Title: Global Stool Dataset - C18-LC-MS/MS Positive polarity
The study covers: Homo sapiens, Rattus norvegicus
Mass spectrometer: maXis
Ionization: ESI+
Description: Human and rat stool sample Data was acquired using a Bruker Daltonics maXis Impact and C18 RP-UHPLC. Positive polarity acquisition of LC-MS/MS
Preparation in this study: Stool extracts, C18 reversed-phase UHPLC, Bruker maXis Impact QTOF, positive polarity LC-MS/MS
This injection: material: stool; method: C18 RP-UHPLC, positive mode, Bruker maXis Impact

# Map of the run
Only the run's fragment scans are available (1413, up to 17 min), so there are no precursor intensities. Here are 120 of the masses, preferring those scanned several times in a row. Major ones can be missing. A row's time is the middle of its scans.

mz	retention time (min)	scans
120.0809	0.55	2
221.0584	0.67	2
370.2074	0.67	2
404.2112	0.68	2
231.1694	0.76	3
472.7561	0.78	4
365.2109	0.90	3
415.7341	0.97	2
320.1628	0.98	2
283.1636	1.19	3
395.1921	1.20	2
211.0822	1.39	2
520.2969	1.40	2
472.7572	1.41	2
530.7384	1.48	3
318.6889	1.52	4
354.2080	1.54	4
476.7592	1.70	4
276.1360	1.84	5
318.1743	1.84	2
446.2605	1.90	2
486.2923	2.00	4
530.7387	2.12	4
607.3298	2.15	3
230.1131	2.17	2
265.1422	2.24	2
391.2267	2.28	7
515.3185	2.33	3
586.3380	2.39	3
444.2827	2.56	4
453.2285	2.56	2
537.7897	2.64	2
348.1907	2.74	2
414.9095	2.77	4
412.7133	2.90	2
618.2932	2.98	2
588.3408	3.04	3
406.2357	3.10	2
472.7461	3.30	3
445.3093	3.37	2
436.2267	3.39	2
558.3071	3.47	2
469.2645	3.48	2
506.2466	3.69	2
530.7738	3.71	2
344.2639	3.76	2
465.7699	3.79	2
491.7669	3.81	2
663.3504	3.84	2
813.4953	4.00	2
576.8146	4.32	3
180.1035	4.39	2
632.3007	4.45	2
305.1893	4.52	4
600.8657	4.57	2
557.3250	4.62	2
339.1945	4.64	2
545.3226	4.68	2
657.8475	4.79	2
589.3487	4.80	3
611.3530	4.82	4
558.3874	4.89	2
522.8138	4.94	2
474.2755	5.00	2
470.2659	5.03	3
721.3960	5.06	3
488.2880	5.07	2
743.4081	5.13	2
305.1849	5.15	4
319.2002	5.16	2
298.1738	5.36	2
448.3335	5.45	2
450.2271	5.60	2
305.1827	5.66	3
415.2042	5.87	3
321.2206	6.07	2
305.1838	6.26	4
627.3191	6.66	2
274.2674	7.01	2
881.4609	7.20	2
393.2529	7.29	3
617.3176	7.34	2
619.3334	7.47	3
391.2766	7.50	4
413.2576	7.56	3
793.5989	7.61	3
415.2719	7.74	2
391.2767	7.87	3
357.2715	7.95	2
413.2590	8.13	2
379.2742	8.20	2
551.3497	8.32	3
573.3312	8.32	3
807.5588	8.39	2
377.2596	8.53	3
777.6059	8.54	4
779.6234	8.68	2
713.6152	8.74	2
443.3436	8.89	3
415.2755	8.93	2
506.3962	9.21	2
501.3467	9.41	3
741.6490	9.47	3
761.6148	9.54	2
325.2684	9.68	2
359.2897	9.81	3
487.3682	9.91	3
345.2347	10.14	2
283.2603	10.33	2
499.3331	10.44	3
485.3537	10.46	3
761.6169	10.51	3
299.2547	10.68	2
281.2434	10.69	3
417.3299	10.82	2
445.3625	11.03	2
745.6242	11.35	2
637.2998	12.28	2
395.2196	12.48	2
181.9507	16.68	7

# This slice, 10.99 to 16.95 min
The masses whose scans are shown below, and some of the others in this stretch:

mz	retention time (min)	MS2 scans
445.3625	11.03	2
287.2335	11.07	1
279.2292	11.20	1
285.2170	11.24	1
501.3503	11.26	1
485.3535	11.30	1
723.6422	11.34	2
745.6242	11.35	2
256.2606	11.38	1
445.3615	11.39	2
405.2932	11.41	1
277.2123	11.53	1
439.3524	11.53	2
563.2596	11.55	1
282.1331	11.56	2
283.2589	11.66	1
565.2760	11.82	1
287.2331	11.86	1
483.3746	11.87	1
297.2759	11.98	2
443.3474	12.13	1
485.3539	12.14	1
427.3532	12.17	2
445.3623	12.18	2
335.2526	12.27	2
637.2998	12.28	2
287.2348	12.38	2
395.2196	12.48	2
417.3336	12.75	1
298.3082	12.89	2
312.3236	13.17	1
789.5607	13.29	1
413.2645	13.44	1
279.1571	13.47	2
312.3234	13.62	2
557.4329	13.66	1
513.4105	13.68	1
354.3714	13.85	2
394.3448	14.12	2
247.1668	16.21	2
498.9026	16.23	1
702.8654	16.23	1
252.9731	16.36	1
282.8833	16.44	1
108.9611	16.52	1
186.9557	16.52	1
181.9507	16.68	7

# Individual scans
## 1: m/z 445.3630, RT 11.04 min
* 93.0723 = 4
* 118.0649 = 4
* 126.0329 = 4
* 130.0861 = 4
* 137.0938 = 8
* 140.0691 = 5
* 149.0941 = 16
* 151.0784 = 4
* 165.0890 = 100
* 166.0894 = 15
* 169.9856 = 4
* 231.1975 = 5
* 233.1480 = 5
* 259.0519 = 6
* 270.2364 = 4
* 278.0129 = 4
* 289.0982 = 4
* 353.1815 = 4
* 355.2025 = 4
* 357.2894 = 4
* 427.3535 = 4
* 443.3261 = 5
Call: Ion formula probably C29H49O3+. This scan alone may not settle the call. Some main peaks are unassigned, so the spectrum may be mixed.

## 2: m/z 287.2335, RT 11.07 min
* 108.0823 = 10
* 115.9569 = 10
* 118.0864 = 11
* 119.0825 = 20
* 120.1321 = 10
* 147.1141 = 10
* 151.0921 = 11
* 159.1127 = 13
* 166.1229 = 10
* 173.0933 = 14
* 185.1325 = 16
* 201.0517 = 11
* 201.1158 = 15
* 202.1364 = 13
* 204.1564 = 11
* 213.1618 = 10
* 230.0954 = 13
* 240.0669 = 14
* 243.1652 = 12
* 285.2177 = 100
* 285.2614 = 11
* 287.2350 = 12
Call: Fragments with one fitting formula: 118.0864 C5H12NO2+. Ranked ion formulas (unconfirmed): C15H31N2O3+ 0.11.

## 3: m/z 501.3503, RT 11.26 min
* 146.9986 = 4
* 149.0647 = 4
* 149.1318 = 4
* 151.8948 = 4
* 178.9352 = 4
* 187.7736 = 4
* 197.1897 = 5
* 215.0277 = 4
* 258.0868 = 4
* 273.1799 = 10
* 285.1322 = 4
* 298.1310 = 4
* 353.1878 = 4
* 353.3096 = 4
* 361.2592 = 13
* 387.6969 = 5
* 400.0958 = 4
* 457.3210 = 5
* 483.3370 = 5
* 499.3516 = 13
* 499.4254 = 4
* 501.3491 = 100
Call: Precursor loses H2O to 483.3370. Fragments with one fitting formula: 149.1318 C11H17+.

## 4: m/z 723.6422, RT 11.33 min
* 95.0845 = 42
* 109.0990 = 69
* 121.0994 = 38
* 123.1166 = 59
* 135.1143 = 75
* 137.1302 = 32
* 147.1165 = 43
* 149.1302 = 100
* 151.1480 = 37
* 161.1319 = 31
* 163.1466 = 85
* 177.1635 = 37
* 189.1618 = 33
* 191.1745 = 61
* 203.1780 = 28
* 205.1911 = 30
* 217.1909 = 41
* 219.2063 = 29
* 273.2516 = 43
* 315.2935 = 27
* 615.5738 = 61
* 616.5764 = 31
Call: Fragments with one fitting formula: 161.1319 C12H17+, 151.1480 C11H19+, 147.1165 C11H15+, 123.1166 C9H15+.

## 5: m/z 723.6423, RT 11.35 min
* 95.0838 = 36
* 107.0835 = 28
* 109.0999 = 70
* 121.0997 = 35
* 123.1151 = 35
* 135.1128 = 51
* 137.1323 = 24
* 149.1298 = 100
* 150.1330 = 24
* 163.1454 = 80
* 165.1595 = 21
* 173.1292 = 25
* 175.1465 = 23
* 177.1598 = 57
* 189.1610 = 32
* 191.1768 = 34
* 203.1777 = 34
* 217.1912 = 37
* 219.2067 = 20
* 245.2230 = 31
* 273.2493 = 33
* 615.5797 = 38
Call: Fragments with one fitting formula: 137.1323 C10H17+.

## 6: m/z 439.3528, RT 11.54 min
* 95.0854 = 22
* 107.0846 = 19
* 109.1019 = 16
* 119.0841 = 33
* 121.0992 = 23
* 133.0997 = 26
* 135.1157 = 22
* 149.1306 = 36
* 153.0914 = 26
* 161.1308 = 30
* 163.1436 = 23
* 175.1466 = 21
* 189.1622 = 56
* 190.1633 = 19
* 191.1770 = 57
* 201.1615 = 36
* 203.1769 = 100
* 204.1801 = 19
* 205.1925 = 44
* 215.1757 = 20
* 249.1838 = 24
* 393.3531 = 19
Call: Ion formula probably C30H47O2+. This scan alone may not settle the call. Some main peaks are unassigned, so the spectrum may be mixed.

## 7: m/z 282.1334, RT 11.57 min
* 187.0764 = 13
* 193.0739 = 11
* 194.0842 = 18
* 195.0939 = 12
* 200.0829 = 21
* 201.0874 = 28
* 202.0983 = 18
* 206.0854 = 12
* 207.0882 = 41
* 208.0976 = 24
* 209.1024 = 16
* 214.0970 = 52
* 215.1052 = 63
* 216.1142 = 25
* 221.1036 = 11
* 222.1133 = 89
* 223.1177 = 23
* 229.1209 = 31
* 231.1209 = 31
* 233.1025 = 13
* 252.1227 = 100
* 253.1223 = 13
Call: Precursor loses CH2O to 252.1227, C2H4O2 to 222.1133. Ranked ion formulas (unconfirmed): C14H20NO5+ 0.77. Under C14H20NO5+: fragments: 252.1227 C13H18NO4+, 222.1133 C12H16NO3+, 208.0976 C11H14NO3+, 187.0764 C12H11O2+.

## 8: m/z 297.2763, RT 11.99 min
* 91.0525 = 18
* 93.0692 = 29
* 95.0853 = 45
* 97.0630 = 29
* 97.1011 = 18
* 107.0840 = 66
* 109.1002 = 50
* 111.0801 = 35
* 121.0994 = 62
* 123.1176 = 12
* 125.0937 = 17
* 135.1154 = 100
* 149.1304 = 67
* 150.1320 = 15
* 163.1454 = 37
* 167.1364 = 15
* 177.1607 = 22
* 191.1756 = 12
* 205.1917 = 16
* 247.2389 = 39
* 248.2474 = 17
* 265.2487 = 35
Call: Ion formula C19H37O2+; adduct and structure open. This scan alone may not settle the call. Some main peaks are unassigned, so the spectrum may be mixed.

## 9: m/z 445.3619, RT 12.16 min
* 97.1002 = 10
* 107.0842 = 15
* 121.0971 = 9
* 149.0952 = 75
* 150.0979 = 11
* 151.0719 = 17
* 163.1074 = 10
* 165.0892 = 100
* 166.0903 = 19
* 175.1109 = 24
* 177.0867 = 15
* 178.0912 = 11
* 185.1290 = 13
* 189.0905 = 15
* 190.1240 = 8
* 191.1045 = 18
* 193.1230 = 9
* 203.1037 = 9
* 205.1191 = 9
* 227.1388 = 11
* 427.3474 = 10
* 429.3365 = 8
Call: Ranked ion formulas (unconfirmed): C24H49N2O5+ 0.60. Top candidate: [M+H]+ of C24H48N2O5. Under C24H49N2O5+: fragment formulas: 227.1388 C11H19N2O3+, 205.1191 C8H17N2O4+, 203.1037 C8H15N2O4+, 193.1230 C12H17O2+, 189.0905 C12H13O2+, 185.1290 C9H17N2O2+, 177.0867 C6H13N2O4+, 175.1109 C12H15O+, 165.0892 C10H13O2+, 163.1074 C6H15N2O3+, 151.0719 C4H11N2O4+, 149.0952 C10H13O+, 121.0971 C4H13N2O2+, 107.0842 C8H11+, 97.1002 C7H13+.

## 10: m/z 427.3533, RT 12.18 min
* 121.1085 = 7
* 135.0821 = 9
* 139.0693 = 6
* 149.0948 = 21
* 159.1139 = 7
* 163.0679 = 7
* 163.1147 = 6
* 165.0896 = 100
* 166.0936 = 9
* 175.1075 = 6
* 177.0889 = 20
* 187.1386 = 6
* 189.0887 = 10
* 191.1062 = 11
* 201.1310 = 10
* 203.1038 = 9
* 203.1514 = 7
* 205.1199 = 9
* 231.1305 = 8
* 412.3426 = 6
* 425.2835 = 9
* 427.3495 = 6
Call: Ion formula probably C29H47O2+. This scan alone may not settle the call.
Peaks: m/z 191.1062 C12H15O2+; m/z 165.0896 C10H13O2+; m/z 149.0948 C10H13O+

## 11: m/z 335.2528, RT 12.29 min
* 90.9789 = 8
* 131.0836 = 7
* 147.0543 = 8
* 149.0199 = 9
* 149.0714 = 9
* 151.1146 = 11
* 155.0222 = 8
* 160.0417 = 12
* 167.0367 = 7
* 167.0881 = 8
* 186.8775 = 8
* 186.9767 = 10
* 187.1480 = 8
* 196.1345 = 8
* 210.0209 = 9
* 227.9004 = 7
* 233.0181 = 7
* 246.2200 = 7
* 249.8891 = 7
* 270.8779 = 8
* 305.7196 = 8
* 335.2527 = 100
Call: Ion formula probably C19H36NaO3+. This ion alone may not settle the call.

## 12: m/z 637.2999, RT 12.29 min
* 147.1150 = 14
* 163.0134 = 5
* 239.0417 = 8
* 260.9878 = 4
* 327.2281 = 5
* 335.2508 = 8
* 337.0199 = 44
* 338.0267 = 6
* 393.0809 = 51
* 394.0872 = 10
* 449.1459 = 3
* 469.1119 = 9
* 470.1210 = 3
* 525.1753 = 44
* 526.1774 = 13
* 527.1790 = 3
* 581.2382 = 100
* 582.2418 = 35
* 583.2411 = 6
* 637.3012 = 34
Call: Ion formula probably C33H51O8P2+.

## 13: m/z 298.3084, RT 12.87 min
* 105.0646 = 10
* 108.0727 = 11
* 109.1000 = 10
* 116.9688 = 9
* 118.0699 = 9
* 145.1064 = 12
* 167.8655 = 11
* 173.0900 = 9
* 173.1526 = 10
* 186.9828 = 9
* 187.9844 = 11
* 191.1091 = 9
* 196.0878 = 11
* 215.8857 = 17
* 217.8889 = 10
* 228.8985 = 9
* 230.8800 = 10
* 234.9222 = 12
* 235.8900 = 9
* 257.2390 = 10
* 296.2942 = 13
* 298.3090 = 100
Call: Ion formula probably C19H40NO+. This scan alone may not settle the call.

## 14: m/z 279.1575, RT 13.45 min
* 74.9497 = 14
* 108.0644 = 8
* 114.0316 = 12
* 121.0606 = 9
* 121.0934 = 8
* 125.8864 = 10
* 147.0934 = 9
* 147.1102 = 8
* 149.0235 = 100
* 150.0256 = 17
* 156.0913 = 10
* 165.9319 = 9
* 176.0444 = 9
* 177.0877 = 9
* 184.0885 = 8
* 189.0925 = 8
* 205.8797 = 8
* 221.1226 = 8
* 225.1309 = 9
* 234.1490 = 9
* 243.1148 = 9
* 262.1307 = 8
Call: Ion formula C16H23O4+; adduct and structure open. Likely class: Benzene and substituted derivatives. This scan alone may not settle the call.
Peaks: m/z 149.0235 C8H5O3+ loss of C8H18O
Chance of each structure for C16H22O4 [M+H]+: Dibutyl phthalate, CCCCOC(=O)c1ccccc1C(=O)OCCCC 0.24; Octyl hydrogen phthalate, CCCCCCCCOC(=O)c1ccccc1C(=O)O 0.05; Diisobutyl phthalate, CC(C)COC(=O)c1ccccc1C(=O)OCC(C)C 0.04; 1-O-ethyl 2-O-(2-ethylbutyl) benzene-1,2-dicarboxylate, CCOC(=O)c1ccccc1C(=O)OCC(CC)CC (in silico) 0.03; none of these 0.64

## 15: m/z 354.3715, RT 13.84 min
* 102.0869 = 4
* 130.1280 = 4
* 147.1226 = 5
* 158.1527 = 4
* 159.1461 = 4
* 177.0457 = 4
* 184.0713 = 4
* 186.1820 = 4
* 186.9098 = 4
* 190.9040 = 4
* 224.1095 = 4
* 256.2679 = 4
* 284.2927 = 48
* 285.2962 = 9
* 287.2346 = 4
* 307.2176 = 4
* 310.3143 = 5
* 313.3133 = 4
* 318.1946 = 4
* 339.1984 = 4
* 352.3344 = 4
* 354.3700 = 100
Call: C23H48NO+; most likely C23H47NO as [M+H]+. No structure assigned.
Peaks: m/z 354.3700 precursor; m/z 284.2927 C18H38NO+ loss of C5H10; m/z 158.1527 C9H20NO+ loss of C14H28
Chance of each structure for C23H47NO [M+H]+: amylamine-C18:0, CCCCCCCCCCCCCCCCCC(=O)NCCCCC 0.09; N-heptylhexadecanamide, CCCCCCCCCCCCCCCC(=O)NCCCCCCC 0.04; none of these 0.87

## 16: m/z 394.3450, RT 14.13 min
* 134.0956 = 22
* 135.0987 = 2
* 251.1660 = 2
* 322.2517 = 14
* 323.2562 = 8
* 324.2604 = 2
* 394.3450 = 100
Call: [M+H]+ of C28H43N, probably DODPA, CC(C)(C)CC(C)(C)c1ccc(Nc2ccc(C(C)(C)CC(C)(C)C)cc2)cc1. Likely class: Benzene and substituted derivatives.
Peaks: m/z 394.3450 precursor; m/z 322.2517 C23H32N+ loss of C5H12; m/z 134.0956 C9H12N+
Chance of each structure for C28H43N [M+H]+: DODPA, CC(C)(C)CC(C)(C)c1ccc(Nc2ccc(C(C)(C)CC(C)(C)C)cc2)cc1 0.71; CCCCCC(C)(C)c1ccc(Nc2ccc(C(C)(C)CCCCC)cc2)cc1 0.12; CCC(C)(C)C(C)(C)c1ccc(Nc2ccc(C(C)(C)C(C)(C)CC)cc2)cc1 0.04; none of these 0.13

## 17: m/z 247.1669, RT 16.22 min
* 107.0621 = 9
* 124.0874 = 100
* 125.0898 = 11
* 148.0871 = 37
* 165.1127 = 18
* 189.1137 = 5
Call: Ion formula probably C12H19N6+.
Peaks: m/z 189.1137 C10H13N4+ loss of C2H6N2; m/z 165.1127 C8H13N4+ loss of C4H6N2; m/z 148.0871 C8H10N3+ loss of C4H9N3; m/z 124.0874 C6H10N3+ loss of C6H9N3

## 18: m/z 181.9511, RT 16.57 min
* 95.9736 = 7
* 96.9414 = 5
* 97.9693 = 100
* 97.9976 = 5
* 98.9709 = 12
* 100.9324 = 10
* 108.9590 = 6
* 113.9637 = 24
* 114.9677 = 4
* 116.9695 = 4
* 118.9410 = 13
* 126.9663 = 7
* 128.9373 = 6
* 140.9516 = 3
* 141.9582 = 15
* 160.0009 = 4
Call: Reads as inorganic or metal-containing ion.

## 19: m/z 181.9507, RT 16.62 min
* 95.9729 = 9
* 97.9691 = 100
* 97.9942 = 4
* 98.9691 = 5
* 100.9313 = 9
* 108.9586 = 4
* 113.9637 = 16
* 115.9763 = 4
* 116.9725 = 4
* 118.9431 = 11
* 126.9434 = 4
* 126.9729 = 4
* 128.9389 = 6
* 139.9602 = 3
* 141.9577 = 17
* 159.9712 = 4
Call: Reads as inorganic or metal-containing ion.

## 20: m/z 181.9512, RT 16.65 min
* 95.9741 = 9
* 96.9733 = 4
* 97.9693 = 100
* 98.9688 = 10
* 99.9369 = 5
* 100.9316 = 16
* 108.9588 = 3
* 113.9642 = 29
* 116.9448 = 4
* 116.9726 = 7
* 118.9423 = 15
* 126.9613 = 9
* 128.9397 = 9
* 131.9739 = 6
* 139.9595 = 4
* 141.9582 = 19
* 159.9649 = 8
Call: Reads as inorganic or metal-containing ion.

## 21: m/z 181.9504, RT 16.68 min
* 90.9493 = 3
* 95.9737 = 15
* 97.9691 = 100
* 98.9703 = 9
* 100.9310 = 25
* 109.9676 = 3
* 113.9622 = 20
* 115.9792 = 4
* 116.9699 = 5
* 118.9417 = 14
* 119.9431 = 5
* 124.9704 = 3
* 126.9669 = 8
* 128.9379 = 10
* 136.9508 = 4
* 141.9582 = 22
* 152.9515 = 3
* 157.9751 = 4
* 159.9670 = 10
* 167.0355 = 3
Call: Reads as inorganic or metal-containing ion.

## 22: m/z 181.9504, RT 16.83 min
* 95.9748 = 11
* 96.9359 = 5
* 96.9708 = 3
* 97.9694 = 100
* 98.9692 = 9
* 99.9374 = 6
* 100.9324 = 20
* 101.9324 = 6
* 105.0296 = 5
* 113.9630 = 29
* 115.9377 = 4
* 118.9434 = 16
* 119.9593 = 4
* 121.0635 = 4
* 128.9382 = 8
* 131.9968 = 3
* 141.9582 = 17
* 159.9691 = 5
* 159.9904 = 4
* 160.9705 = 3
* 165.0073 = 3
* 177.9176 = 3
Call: Reads as inorganic or metal-containing ion.

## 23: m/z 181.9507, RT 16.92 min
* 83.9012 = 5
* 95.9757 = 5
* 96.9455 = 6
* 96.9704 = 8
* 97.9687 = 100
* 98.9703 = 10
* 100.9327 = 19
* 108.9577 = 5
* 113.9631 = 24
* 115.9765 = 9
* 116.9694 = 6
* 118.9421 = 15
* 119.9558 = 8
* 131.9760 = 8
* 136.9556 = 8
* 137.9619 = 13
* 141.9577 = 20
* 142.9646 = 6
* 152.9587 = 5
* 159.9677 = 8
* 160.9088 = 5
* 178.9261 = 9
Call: Reads as inorganic or metal-containing ion.

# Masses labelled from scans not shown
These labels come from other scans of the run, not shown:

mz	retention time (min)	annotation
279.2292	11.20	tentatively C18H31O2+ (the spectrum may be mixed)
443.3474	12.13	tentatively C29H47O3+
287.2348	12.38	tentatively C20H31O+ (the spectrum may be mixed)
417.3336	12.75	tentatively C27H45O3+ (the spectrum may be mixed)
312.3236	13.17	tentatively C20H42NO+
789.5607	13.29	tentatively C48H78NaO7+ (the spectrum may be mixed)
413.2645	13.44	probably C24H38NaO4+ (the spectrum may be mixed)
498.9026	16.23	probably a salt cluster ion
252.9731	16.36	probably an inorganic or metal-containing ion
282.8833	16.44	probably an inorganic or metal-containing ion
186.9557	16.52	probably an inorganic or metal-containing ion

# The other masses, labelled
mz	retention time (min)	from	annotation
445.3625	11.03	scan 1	tentatively C29H49O3+ (the spectrum may be mixed)
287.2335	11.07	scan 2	unlabelled
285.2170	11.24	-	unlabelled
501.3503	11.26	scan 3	unlabelled
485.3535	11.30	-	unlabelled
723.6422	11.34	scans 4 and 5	unlabelled
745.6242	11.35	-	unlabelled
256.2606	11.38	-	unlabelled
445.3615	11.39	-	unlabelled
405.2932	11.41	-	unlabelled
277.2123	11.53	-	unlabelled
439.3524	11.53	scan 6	tentatively C30H47O2+ (the spectrum may be mixed)
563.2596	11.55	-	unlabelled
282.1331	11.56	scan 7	unlabelled
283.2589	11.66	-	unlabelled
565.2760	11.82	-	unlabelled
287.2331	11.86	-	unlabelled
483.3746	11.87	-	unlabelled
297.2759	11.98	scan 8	probably C19H37O2+ (the spectrum may be mixed)
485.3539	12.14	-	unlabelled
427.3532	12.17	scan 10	tentatively C29H47O2+
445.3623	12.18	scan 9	unlabelled
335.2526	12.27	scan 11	tentatively C19H36NaO3+
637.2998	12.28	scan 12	tentatively C33H51O8P2+
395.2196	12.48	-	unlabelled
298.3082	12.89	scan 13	tentatively C19H40NO+
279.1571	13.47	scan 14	probably C16H23O4+
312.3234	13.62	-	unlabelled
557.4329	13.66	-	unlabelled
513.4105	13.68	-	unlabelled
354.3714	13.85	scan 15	probably C23H47NO [M+H]+
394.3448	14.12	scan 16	likely DODPA, C28H43N [M+H]+, usually a lab contaminant
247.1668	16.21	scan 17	tentatively C12H19N6+
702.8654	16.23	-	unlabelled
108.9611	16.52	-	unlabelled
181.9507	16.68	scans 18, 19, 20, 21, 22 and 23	probably an inorganic or metal-containing ion